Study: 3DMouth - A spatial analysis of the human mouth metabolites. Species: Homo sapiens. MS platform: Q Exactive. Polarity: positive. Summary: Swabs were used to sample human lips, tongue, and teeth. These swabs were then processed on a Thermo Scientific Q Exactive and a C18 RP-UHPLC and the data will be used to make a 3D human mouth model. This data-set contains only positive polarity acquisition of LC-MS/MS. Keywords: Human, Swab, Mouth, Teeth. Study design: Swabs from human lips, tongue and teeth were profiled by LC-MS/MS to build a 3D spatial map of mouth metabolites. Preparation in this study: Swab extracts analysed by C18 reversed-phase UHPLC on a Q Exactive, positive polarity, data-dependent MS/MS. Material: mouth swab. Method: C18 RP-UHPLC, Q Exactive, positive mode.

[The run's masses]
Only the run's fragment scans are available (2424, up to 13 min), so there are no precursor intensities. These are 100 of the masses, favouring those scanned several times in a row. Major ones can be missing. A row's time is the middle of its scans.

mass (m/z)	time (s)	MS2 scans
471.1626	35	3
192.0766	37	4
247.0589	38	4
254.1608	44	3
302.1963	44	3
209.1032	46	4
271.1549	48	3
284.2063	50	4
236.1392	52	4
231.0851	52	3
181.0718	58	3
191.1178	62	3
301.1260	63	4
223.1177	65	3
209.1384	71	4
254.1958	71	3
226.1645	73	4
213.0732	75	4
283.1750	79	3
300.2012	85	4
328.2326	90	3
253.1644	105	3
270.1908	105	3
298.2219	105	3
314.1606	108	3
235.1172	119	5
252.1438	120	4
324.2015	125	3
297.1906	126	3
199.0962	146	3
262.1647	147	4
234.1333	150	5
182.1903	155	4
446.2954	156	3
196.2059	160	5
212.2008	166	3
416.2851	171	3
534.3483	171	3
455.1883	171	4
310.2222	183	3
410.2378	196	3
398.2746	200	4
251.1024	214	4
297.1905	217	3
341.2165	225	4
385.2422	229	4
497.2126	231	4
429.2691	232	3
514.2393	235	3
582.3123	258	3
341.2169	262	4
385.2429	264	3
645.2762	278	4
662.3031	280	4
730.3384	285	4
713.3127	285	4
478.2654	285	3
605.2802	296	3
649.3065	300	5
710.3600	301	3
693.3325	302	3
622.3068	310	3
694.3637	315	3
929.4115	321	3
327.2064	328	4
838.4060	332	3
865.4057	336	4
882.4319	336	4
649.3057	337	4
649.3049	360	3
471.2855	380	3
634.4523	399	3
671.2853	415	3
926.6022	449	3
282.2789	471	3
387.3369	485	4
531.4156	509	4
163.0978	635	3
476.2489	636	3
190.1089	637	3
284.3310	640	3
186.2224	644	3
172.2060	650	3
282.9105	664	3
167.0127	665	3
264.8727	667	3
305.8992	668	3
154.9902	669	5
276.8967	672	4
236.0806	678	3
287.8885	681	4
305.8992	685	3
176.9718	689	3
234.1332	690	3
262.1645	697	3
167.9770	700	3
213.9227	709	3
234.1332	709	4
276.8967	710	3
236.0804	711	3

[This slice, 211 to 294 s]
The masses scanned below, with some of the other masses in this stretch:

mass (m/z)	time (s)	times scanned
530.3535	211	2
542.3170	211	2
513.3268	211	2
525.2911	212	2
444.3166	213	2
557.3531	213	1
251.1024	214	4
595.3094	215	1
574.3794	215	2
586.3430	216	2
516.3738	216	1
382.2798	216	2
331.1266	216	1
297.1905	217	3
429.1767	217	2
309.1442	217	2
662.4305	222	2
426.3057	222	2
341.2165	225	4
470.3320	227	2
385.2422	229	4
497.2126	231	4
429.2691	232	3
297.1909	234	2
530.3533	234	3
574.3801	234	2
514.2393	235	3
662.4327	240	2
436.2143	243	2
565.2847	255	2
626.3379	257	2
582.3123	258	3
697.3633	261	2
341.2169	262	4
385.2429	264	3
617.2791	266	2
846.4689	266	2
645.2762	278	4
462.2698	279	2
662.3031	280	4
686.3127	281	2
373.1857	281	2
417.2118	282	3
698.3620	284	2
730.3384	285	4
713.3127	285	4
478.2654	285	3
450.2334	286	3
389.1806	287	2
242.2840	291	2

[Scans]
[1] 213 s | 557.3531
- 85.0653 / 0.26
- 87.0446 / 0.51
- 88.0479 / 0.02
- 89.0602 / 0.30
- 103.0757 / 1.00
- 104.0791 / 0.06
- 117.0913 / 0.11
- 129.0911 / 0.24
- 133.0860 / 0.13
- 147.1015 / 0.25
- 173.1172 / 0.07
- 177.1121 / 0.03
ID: [M+H]+ of C26H52O12; best candidate, uncertain: C=CCOCCOCCOCCOCCOCCOCCOCCOCCOCCOCCOCCOC.
Fragment ions: 85.0653 C5H9O+ | 87.0446 C4H7O2+ | 89.0602 C4H9O2+ | 103.0757 C5H11O2+ | 117.0913 C6H13O2+ | 129.0911 C7H13O2+ | 147.1015 C7H15O3+ | 173.1172 C9H17O3+
Possible structures for C26H52O12 [M+H]+ (probability): C=CCOCCOCCOCCOCCOCCOCCOCCOCCOCCOCCOCCOC (0.61) | COCCOCCOCCOCCOCCOCCOCCOCCOCCOCCOC1CCCCO1 (0.06) | C=COCCCOCCOCCOCCOCCOCCOCCOCCOCCOCCOCCOC (0.03) | not listed (0.30)

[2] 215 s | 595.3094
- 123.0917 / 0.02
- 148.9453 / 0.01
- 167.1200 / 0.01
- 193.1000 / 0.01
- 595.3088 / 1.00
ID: Appears at about the same time as scan 1, and the two masses fit one molecule, C26H52O12, as [M+H]+ there and [M+K]+ here. So this ion is probably C26H52KO12+.

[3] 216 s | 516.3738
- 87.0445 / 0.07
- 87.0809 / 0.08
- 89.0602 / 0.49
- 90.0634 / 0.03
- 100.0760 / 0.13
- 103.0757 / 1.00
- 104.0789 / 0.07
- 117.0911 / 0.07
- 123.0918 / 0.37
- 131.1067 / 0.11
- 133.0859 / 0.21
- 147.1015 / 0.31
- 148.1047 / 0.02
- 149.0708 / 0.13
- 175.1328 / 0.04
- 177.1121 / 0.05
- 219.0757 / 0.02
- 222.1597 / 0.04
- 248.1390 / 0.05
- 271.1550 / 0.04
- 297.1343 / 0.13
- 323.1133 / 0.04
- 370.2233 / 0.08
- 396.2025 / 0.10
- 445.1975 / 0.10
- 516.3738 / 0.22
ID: Ion C24H54NO10+, likely [M+NH4]+ of C24H50O10; structure open.
Fragment ions: 87.0445 C4H7O2+ | 87.0809 C5H11O+ | 89.0602 C4H9O2+ | 103.0757 C5H11O2+ | 117.0911 C6H13O2+ | 131.1067 C7H15O2+ | 147.1015 C7H15O3+ | 177.1121 C8H17O4+ | 516.3738 precursor

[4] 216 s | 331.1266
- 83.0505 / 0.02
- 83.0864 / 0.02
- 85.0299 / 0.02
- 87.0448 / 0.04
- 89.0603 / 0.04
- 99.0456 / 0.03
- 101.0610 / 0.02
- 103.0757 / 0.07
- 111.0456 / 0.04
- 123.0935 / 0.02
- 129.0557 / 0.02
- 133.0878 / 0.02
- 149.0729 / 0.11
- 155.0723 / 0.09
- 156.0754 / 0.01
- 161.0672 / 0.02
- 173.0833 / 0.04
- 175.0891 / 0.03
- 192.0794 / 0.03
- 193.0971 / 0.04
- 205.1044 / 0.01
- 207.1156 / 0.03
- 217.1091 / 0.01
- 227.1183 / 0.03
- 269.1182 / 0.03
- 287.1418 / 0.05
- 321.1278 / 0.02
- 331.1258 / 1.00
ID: Ion formula probably C15H20N2NaO5+.
Fragment ions: 83.0505 C5H7O+ | 83.0864 C6H11+ | 85.0299 C4H5O2+ | 87.0448 C4H7O2+ | 89.0603 C4H9O2+ | 99.0456 C5H7O2+ | 101.0610 C5H9O2+ | 103.0757 C5H11O2+ | 111.0456 C6H7O2+ | 123.0935 C7H11N2+ | 129.0557 C6H9O3+ | 149.0729 C8H9N2O+ (loss of C7H11NaO4) | 161.0672 C7H10N2NaO+ (loss of C8H10O4) | 175.0891 C10H11N2O+ (loss of C5H9NaO4) | 217.1091 C10H17O5+ (loss of C5H3N2Na) | 331.1258 precursor

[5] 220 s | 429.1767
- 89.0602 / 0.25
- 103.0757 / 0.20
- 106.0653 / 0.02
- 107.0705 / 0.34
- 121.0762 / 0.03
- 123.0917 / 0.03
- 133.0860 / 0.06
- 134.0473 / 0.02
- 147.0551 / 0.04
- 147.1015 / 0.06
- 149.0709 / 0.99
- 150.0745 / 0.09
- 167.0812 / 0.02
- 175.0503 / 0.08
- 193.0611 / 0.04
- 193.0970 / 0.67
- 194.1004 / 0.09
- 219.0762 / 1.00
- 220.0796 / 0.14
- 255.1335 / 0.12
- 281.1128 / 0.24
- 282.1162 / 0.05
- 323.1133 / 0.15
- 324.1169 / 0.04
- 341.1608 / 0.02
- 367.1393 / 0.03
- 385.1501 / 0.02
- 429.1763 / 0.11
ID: Ion formula probably C21H25N4O6+.
Fragment ions: 103.0757 C5H11O2+ | 107.0705 C4H11O3+ | 147.0551 C8H7N2O+ | 147.1015 C7H15O3+ | 149.0709 C8H9N2O+ | 175.0503 C9H7N2O2+ | 193.0970 C10H13N2O2+ | 219.0762 C11H11N2O3+ | 281.1128 C13H17N2O5+ (loss of C8H8N2O) | 323.1133 C17H15N4O3+ (loss of C4H10O3) | 429.1763 precursor
Possible structures for C21H24N4O6 [M+H]+ (probability): Cc1ccc(NC(=O)Nc2ccc(C)c(NC(=O)OCCOCCO)c2)cc1N=C=O (in silico) (0.14) | not listed (0.86)

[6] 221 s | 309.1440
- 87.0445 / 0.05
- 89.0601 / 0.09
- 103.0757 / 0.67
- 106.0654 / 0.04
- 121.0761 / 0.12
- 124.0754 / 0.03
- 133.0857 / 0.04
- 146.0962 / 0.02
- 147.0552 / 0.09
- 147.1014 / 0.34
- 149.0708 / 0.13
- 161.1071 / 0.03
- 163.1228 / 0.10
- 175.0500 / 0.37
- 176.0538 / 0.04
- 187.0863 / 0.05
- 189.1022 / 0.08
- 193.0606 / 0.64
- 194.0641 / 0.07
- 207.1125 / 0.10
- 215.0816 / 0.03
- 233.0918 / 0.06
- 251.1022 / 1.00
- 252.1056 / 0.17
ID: Ion formula probably C15H21N2O5+.
Fragment ions: 87.0445 C4H7O2+ | 89.0601 C4H9O2+ | 103.0757 C5H11O2+ | 121.0761 C7H9N2+ (loss of C8H12O5) | 147.0552 C8H7N2O+ (loss of C7H14O4) | 147.1014 C7H15O3+ (loss of C8H6N2O2) | 149.0708 C8H9N2O+ (loss of C7H12O4) | 163.1228 C10H15N2+ (loss of C5H6O5) | 175.0500 C9H7N2O2+ (loss of C6H14O3) | 187.0863 C11H11N2O+ (loss of C4H10O4) | 189.1022 C11H13N2O+ (loss of C4H8O4) | 193.0606 C9H9N2O3+ (loss of C6H12O2) | 207.1125 C11H15N2O2+ (loss of C4H6O3) | 233.0918 C12H13N2O3+ (loss of C3H8O2) | 251.1022 C12H15N2O4+ (loss of C3H6O)

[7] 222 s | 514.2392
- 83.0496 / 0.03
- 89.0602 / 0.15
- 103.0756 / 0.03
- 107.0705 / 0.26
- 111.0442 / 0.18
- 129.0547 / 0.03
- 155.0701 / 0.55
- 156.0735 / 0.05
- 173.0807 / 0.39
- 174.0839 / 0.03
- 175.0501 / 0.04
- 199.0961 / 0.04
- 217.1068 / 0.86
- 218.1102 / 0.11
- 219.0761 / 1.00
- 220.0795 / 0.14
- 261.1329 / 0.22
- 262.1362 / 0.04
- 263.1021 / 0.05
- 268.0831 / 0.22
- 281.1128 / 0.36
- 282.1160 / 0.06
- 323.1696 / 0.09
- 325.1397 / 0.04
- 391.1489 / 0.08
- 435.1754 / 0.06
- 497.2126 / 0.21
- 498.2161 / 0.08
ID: Ion formula probably C23H36N3O10+.
Fragment ions: 89.0602 C4H9O2+ | 107.0705 C4H11O3+ | 111.0442 C6H7O2+ | 175.0501 C9H7N2O2+ | 199.0961 C10H15O4+ | 217.1068 C10H17O5+ | 219.0761 C11H11N2O3+ | 261.1329 C12H21O6+ | 263.1021 C13H15N2O4+ | 268.0831 C12H14NO6+ | 281.1128 C13H17N2O5+ | 323.1696 C14H27O8+ (loss of C9H9N3O2) | 325.1397 C15H21N2O6+ (loss of C8H15NO4) | 435.1754 C21H27N2O8+ | 497.2126 C23H33N2O10+ (loss of NH3)

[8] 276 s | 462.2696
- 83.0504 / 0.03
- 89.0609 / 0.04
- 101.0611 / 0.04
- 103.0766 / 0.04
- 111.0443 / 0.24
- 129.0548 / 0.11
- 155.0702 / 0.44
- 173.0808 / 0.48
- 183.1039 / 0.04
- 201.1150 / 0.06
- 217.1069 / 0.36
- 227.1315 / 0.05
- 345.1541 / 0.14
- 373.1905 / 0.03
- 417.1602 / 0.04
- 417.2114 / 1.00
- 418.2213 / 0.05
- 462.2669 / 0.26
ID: Ion formula probably C22H40NO9+. This spectrum alone may not be enough to confirm it.
Fragment ions: 101.0611 C5H9O2+ | 111.0443 C6H7O2+ | 129.0548 C6H9O3+ | 217.1069 C10H17O5+ | 345.1541 C16H25O8+ (loss of C6H15NO) | 417.2114 C20H33O9+ (loss of C2H7N) | 462.2669 precursor

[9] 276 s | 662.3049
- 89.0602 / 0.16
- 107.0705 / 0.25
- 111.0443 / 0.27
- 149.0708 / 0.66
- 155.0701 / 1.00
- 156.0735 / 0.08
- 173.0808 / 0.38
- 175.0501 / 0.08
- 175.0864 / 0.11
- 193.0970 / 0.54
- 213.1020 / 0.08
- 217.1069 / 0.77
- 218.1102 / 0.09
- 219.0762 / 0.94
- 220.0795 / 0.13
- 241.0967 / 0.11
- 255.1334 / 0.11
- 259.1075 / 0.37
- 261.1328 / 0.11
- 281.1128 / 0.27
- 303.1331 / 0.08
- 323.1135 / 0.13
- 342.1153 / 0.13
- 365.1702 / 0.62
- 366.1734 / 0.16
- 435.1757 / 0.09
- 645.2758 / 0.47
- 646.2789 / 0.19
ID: Ion formula probably C31H44N5O11+.
Fragment ions: 89.0602 C4H9O2+ | 107.0705 C4H11O3+ | 111.0443 C6H7O2+ | 149.0708 C8H9N2O+ | 175.0501 C9H7N2O2+ | 193.0970 C10H13N2O2+ | 213.1020 C13H13N2O+ | 219.0762 C11H11N2O3+ | 241.0967 C14H13N2O2+ | 645.2758 C31H41N4O11+ (loss of NH3)

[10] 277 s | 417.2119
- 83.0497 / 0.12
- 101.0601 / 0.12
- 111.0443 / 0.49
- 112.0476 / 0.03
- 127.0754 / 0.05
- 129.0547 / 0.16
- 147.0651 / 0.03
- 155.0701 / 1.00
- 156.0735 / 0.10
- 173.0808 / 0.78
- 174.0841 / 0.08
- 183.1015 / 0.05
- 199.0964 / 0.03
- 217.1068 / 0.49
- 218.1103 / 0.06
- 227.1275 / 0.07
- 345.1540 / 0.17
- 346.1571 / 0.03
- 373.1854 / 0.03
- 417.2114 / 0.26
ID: Ion C20H33O9+, likely [M+H]+ of C20H32O9; structure open.
Fragment ions: 83.0497 C5H7O+ | 101.0601 C5H9O2+ | 111.0443 C6H7O2+ | 127.0754 C7H11O2+ | 129.0547 C6H9O3+ | 183.1015 C10H15O3+ | 217.1068 C10H17O5+ | 227.1275 C12H19O4+ (loss of C8H14O5) | 345.1540 C16H25O8+ (loss of C4H8O) | 417.2114 precursor
Possible structures for C20H32O9 [M+H]+ (probability): O=C1CCCCC(=O)OCCOCCOC(=O)CCCCC(=O)OCCCCO1 (in silico) (0.12) | CC1CCOC(=O)CCCCC(=O)OCCOCCOC(=O)CCCCC(=O)O1 (in silico) (0.03) | not listed (0.85)

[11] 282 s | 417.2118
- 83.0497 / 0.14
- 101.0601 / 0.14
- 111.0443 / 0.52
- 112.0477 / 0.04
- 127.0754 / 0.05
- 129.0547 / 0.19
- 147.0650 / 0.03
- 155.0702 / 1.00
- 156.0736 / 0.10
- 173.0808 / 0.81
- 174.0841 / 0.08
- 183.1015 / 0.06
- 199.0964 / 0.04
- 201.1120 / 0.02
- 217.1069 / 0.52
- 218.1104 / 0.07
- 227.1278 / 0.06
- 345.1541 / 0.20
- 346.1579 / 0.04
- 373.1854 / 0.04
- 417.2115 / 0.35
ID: Ion C20H33O9+, likely [M+H]+ of C20H32O9; structure open.
Fragment ions: 83.0497 C5H7O+ | 101.0601 C5H9O2+ | 111.0443 C6H7O2+ | 127.0754 C7H11O2+ | 129.0547 C6H9O3+ | 183.1015 C10H15O3+ | 199.0964 C10H15O4+ | 217.1069 C10H17O5+ | 227.1278 C12H19O4+ (loss of C8H14O5) | 345.1541 C16H25O8+ (loss of C4H8O) | 417.2115 precursor
Possible structures for C20H32O9 [M+H]+ (probability): O=C1CCCCC(=O)OCCOCCOC(=O)CCCCC(=O)OCCCCO1 (in silico) (0.12) | CC1CCOC(=O)CCCCC(=O)OCCOCCOC(=O)CCCCC(=O)O1 (in silico) (0.03) | not listed (0.85)

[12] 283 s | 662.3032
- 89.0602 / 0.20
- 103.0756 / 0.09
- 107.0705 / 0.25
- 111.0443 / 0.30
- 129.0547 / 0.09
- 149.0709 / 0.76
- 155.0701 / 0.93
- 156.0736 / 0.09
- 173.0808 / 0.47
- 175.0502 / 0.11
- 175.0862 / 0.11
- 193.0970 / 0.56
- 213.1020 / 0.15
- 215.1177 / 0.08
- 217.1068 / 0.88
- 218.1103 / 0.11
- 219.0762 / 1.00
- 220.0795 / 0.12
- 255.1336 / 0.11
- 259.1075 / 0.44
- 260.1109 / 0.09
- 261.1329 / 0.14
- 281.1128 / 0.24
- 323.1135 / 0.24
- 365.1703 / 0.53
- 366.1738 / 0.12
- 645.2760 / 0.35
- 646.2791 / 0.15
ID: Ion formula probably C31H44N5O11+.
Fragment ions: 89.0602 C4H9O2+ | 103.0756 C5H11O2+ | 107.0705 C4H11O3+ | 111.0443 C6H7O2+ | 129.0547 C6H9O3+ | 149.0709 C8H9N2O+ | 175.0502 C9H7N2O2+ | 193.0970 C10H13N2O2+ | 213.1020 C13H13N2O+ | 215.1177 C13H15N2O+ | 219.0762 C11H11N2O3+ | 645.2760 C31H41N4O11+ (loss of NH3)

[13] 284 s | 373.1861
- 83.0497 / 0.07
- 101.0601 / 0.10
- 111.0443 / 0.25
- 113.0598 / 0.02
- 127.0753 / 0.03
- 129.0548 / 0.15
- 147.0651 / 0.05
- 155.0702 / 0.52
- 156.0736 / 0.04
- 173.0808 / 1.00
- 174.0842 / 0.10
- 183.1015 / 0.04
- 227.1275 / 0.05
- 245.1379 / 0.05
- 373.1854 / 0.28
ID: Ion C18H29O8+, likely [M+H]+ of C18H28O8; structure open.
Fragment ions: 83.0497 C5H7O+ | 101.0601 C5H9O2+ | 111.0443 C6H7O2+ | 129.0548 C6H9O3+ | 147.0651 C6H11O4+ | 227.1275 C12H19O4+ (loss of C6H10O4) | 245.1379 C12H21O5+ (loss of C6H8O3) | 373.1854 precursor
Possible structures for C18H28O8 [M+H]+ (probability): O=C1CCCCC(=O)OCCOC(=O)CCCCC(=O)OCCCCO1 (in silico) (0.12) | O=C1CCCCC(=O)OCCCCOC(=O)CCC(=O)OCCCCO1 (in silico) (0.03) | not listed (0.85)

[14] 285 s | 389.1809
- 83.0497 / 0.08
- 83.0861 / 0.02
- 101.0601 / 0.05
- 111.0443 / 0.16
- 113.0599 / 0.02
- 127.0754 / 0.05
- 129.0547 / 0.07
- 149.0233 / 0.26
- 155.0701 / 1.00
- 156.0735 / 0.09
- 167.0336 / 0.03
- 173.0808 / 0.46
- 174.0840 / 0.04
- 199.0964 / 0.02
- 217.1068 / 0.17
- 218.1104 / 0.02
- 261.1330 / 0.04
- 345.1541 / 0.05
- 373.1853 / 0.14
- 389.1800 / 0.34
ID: [M+H]+ of C18H28O9; best candidate, uncertain: 1,4,7,14,17-pentaoxacyclotricosane-8,13,18,23-tetrone, O=C1CCCCC(=O)OCCOC(=O)CCCCC(=O)OCCOCCO1.
Fragment ions: 83.0497 C5H7O+ | 101.0601 C5H9O2+ | 111.0443 C6H7O2+ | 127.0754 C7H11O2+ | 129.0547 C6H9O3+ | 149.0233 C8H5O3+ | 217.1068 C10H17O5+ (loss of C8H12O4) | 345.1541 C16H25O8+ (loss of C2H4O) | 389.1800 precursor
Possible structures for C18H28O9 [M+H]+ (probability): 1,4,7,14,17-pentaoxacyclotricosane-8,13,18,23-tetrone, O=C1CCCCC(=O)OCCOC(=O)CCCCC(=O)OCCOCCO1 (0.65) | not listed (0.35)

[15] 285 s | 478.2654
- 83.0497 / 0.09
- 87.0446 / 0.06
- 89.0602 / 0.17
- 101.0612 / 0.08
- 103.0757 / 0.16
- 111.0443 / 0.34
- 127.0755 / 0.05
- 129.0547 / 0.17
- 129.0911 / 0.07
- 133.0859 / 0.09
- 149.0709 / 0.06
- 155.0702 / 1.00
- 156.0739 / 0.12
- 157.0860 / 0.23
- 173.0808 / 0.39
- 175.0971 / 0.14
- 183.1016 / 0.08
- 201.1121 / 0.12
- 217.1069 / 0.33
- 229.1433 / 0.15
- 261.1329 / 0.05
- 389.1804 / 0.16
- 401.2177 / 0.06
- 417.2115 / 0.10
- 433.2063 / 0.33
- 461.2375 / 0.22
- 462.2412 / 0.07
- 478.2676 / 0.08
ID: Ion formula probably C22H40NO10+. This scan alone may not settle the call.
Fragment ions: 83.0497 C5H7O+ | 87.0446 C4H7O2+ | 89.0602 C4H9O2+ | 101.0612 C5H9O2+ | 103.0757 C5H11O2+ | 111.0443 C6H7O2+ | 127.0755 C7H11O2+ | 129.0547 C6H9O3+ | 129.0911 C7H13O2+ | 157.0860 C8H13O3+ | 175.0971 C8H15O4+ | 183.1016 C10H15O3+ | 201.1121 C10H17O4+ | 217.1069 C10H17O5+ | 229.1433 C12H21O4+ | 261.1329 C12H21O6+ | 389.1804 C18H29O9+ (loss of C4H11NO) | 401.2177 C20H33O8+ (loss of C2H7NO2) | 417.2115 C20H33O9+ (loss of C2H7NO) | 433.2063 C20H33O10+ (loss of C2H7N) | 461.2375 C22H37O10+ (loss of NH3) | 478.2676 precursor

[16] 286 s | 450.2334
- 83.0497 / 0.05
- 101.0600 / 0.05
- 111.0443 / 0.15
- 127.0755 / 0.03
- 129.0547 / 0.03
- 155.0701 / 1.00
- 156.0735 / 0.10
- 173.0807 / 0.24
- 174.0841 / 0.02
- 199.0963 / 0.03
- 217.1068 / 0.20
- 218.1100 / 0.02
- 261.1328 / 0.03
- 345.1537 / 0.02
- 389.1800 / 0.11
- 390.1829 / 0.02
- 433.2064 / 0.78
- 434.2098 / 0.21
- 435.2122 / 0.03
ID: [M+NH4]+ of C20H32O10, probably 1,4,7,14,17,20-hexaoxacyclohexacosane-8,13,21,26-tetrone, O=C1CCCCC(=O)OCCOCCOC(=O)CCCCC(=O)OCCOCCO1. Class: Carboxylic acids and derivatives.
Fragment ions: 83.0497 C5H7O+ | 101.0600 C5H9O2+ | 111.0443 C6H7O2+ | 217.1068 C10H17O5+ | 389.1800 C18H29O9+ (loss of C2H7NO) | 433.2064 C20H33O10+ (loss of NH3)
Possible structures for C20H32O10 [M+NH4]+ (probability): 1,4,7,14,17,20-hexaoxacyclohexacosane-8,13,21,26-tetrone, O=C1CCCCC(=O)OCCOCCOC(=O)CCCCC(=O)OCCOCCO1 (0.74) | not listed (0.26)

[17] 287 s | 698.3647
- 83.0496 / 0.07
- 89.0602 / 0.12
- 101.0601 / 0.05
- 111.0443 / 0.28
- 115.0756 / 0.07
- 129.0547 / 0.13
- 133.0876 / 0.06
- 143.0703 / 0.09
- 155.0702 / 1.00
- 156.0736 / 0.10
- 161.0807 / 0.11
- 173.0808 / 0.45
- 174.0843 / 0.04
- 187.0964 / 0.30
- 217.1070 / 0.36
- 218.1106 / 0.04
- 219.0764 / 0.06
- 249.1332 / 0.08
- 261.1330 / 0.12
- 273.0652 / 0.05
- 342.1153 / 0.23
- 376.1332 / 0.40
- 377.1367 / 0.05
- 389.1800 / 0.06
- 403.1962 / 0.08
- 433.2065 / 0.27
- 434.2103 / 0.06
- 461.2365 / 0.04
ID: Ion formula probably C31H56NO16+. This scan alone may not settle the call.
Fragment ions: 83.0496 C5H7O+ | 89.0602 C4H9O2+ | 101.0601 C5H9O2+ | 111.0443 C6H7O2+ | 115.0756 C6H11O2+ | 129.0547 C6H9O3+ | 143.0703 C7H11O3+ | 161.0807 C7H13O4+ | 187.0964 C9H15O4+ | 217.1070 C10H17O5+ | 249.1332 C11H21O6+ | 261.1330 C12H21O6+ | 376.1332 C26H18NO2+ | 389.1800 C18H29O9+ | 403.1962 C19H31O9+ | 433.2065 C20H33O10+ | 461.2365 C22H37O10+

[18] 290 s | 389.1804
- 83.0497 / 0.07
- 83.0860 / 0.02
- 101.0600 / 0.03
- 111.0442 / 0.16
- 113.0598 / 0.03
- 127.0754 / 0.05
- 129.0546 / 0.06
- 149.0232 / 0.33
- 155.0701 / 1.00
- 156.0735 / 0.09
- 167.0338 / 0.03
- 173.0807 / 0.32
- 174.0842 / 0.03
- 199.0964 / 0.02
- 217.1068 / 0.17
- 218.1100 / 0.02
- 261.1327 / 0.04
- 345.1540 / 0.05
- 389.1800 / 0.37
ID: [M+H]+ of C18H28O9; best candidate, uncertain: 1,4,7,14,17-pentaoxacyclotricosane-8,13,18,23-tetrone, O=C1CCCCC(=O)OCCOC(=O)CCCCC(=O)OCCOCCO1.
Fragment ions: 83.0497 C5H7O+ | 111.0442 C6H7O2+ | 127.0754 C7H11O2+ | 129.0546 C6H9O3+ | 149.0232 C8H5O3+ | 217.1068 C10H17O5+ (loss of C8H12O4) | 261.1327 C12H21O6+ (loss of C6H8O3) | 345.1540 C16H25O8+ (loss of C2H4O) | 389.1800 precursor
Possible structures for C18H28O9 [M+H]+ (probability): 1,4,7,14,17-pentaoxacyclotricosane-8,13,18,23-tetrone, O=C1CCCCC(=O)OCCOC(=O)CCCCC(=O)OCCOCCO1 (0.65) | not listed (0.35)

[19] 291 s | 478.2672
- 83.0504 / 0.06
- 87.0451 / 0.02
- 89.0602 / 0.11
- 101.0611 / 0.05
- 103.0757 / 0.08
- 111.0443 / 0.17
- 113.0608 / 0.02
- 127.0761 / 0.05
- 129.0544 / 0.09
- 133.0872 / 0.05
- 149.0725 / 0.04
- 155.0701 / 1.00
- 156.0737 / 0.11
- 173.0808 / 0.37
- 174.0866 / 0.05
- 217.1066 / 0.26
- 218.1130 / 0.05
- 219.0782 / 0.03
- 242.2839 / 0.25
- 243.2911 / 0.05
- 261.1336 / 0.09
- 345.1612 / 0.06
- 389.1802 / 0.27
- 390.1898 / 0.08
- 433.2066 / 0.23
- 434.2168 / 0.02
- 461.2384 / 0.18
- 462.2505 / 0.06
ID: Ion formula C22H40NO10+; adduct and structure open. This scan alone may not settle the call.
Fragment ions: 83.0504 C5H7O+ | 89.0602 C4H9O2+ | 101.0611 C5H9O2+ | 103.0757 C5H11O2+ | 111.0443 C6H7O2+ | 127.0761 C7H11O2+ | 129.0544 C6H9O3+ | 217.1066 C10H17O5+ | 242.2839 C16H36N+ | 261.1336 C12H21O6+ | 389.1802 C18H29O9+ (loss of C4H11NO) | 390.1898 C21H28NO6+ | 433.2066 C20H33O10+ (loss of C2H7N) | 461.2384 C22H37O10+ (loss of NH3)

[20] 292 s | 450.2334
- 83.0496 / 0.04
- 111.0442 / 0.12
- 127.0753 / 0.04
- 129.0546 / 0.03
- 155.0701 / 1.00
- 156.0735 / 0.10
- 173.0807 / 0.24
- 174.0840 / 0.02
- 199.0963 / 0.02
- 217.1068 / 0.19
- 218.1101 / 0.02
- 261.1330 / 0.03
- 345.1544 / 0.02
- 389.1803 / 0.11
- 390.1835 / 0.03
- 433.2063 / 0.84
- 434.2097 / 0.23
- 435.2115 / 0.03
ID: [M+NH4]+ of C20H32O10, probably 1,4,7,14,17,20-hexaoxacyclohexacosane-8,13,21,26-tetrone, O=C1CCCCC(=O)OCCOCCOC(=O)CCCCC(=O)OCCOCCO1. Class: Carboxylic acids and derivatives.
Fragment ions: 83.0496 C5H7O+ | 111.0442 C6H7O2+ | 217.1068 C10H17O5+ | 389.1803 C18H29O9+ (loss of C2H7NO) | 433.2063 C20H33O10+ (loss of NH3)
Possible structures for C20H32O10 [M+NH4]+ (probability): 1,4,7,14,17,20-hexaoxacyclohexacosane-8,13,21,26-tetrone, O=C1CCCCC(=O)OCCOCCOC(=O)CCCCC(=O)OCCOCCO1 (0.74) | not listed (0.26)

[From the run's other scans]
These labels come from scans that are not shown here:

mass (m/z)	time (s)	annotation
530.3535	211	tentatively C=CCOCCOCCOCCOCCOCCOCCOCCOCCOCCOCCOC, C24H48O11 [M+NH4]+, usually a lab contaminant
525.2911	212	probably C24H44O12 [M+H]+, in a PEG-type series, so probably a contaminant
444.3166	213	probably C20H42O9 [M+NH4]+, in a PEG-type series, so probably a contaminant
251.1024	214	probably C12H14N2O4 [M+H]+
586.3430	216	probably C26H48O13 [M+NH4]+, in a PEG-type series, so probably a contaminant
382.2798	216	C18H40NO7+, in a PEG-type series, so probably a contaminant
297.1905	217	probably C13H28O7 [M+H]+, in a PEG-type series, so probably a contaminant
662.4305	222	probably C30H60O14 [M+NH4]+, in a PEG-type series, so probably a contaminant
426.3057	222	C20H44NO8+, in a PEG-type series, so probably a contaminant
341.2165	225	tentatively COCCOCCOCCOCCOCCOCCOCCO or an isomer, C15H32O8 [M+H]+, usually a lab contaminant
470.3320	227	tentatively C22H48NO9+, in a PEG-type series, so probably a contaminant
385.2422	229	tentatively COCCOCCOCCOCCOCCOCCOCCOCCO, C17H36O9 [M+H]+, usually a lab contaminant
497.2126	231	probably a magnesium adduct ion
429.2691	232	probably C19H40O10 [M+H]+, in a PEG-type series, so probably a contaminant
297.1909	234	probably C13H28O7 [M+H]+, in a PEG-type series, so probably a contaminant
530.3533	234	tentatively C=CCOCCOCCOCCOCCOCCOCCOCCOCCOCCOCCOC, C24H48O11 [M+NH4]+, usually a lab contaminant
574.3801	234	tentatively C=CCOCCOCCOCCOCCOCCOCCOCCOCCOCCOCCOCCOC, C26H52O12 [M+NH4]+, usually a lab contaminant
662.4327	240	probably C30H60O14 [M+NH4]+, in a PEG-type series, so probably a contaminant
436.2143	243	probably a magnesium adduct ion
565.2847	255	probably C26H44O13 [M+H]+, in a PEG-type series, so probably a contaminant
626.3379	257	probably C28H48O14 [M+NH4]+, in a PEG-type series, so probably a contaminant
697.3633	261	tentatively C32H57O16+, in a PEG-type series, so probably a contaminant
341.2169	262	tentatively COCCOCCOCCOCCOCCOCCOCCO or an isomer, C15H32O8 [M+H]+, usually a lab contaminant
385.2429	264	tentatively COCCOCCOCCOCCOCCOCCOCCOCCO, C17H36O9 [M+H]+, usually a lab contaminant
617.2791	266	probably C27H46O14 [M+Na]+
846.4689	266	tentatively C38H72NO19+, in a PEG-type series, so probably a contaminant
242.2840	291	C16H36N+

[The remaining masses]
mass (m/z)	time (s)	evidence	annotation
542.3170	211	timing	probably [M+NH4]+ of the molecule that gives 525.2911 (C24H44O12), in a PEG-type series, so probably a contaminant
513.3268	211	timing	probably [M+H]+ of the molecule that gives 530.3535 (tentatively C=CCOCCOCCOCCOCCOCCOCCOCCOCCOCCOCCOC), usually a lab contaminant
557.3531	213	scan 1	tentatively C=CCOCCOCCOCCOCCOCCOCCOCCOCCOCCOCCOCCOC, C26H52O12 [M+H]+, usually a lab contaminant
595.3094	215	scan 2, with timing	probably [M+K]+ of the molecule that gives 557.3531 (tentatively C=CCOCCOCCOCCOCCOCCOCCOCCOCCOCCOCCOCCOC), usually a lab contaminant
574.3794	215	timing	probably [M+NH4]+ of the molecule that gives 557.3531 (tentatively C=CCOCCOCCOCCOCCOCCOCCOCCOCCOCCOCCOCCOC), usually a lab contaminant
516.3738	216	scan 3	probably C24H50O10 [M+NH4]+
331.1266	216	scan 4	tentatively C15H20N2NaO5+
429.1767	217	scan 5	tentatively C21H25N4O6+
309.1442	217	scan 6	tentatively C15H21N2O5+
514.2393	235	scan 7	tentatively C23H36N3O10+
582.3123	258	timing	probably [M+NH4]+ of the molecule that gives 565.2847 (C26H44O13), in a PEG-type series, so probably a contaminant
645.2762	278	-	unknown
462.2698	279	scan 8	tentatively C22H40NO9+
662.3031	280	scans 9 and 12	tentatively C31H44N5O11+
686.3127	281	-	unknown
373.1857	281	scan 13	probably C18H28O8 [M+H]+
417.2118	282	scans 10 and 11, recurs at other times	probably C20H32O9 [M+H]+ (perhaps background, or a peak's tail)
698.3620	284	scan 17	tentatively C31H56NO16+
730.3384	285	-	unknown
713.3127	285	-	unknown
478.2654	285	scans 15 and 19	tentatively C22H40NO10+
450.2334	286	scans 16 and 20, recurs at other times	likely 1,4,7,14,17,20-hexaoxacyclohexacosane-8,13,21,26-tetrone, C20H32O10 [M+NH4]+, usually a lab contaminant (perhaps background, or a peak's tail)
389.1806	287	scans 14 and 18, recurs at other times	tentatively 1,4,7,14,17-pentaoxacyclotricosane-8,13,18,23-tetrone, C18H28O9 [M+H]+, usually a lab contaminant (perhaps background, or a peak's tail)

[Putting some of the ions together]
- At 211 s, 2 masses probably come from one molecule, tentatively C=CCOCCOCCOCCOCCOCCOCCOCCOCCOCCOCCOC (C24H48O11), usually a lab contaminant: 530.3535 [M+NH4]+ and 513.3268 [M+H]+.
- At 212 s, 2 masses probably come from one molecule, C24H44O12, in a PEG-type series, so probably a contaminant: 525.2911 [M+H]+ and 542.3170 [M+NH4]+.
- At 213 s, 3 masses probably come from one molecule, tentatively C=CCOCCOCCOCCOCCOCCOCCOCCOCCOCCOCCOCCOC (C26H52O12), usually a lab contaminant: 557.3531 [M+H]+, 574.3794 [M+NH4]+ and 595.3094 [M+K]+.
- At 255 s, 2 masses probably come from one molecule, C26H44O13, in a PEG-type series, so probably a contaminant: 565.2847 [M+H]+ and 582.3123 [M+NH4]+.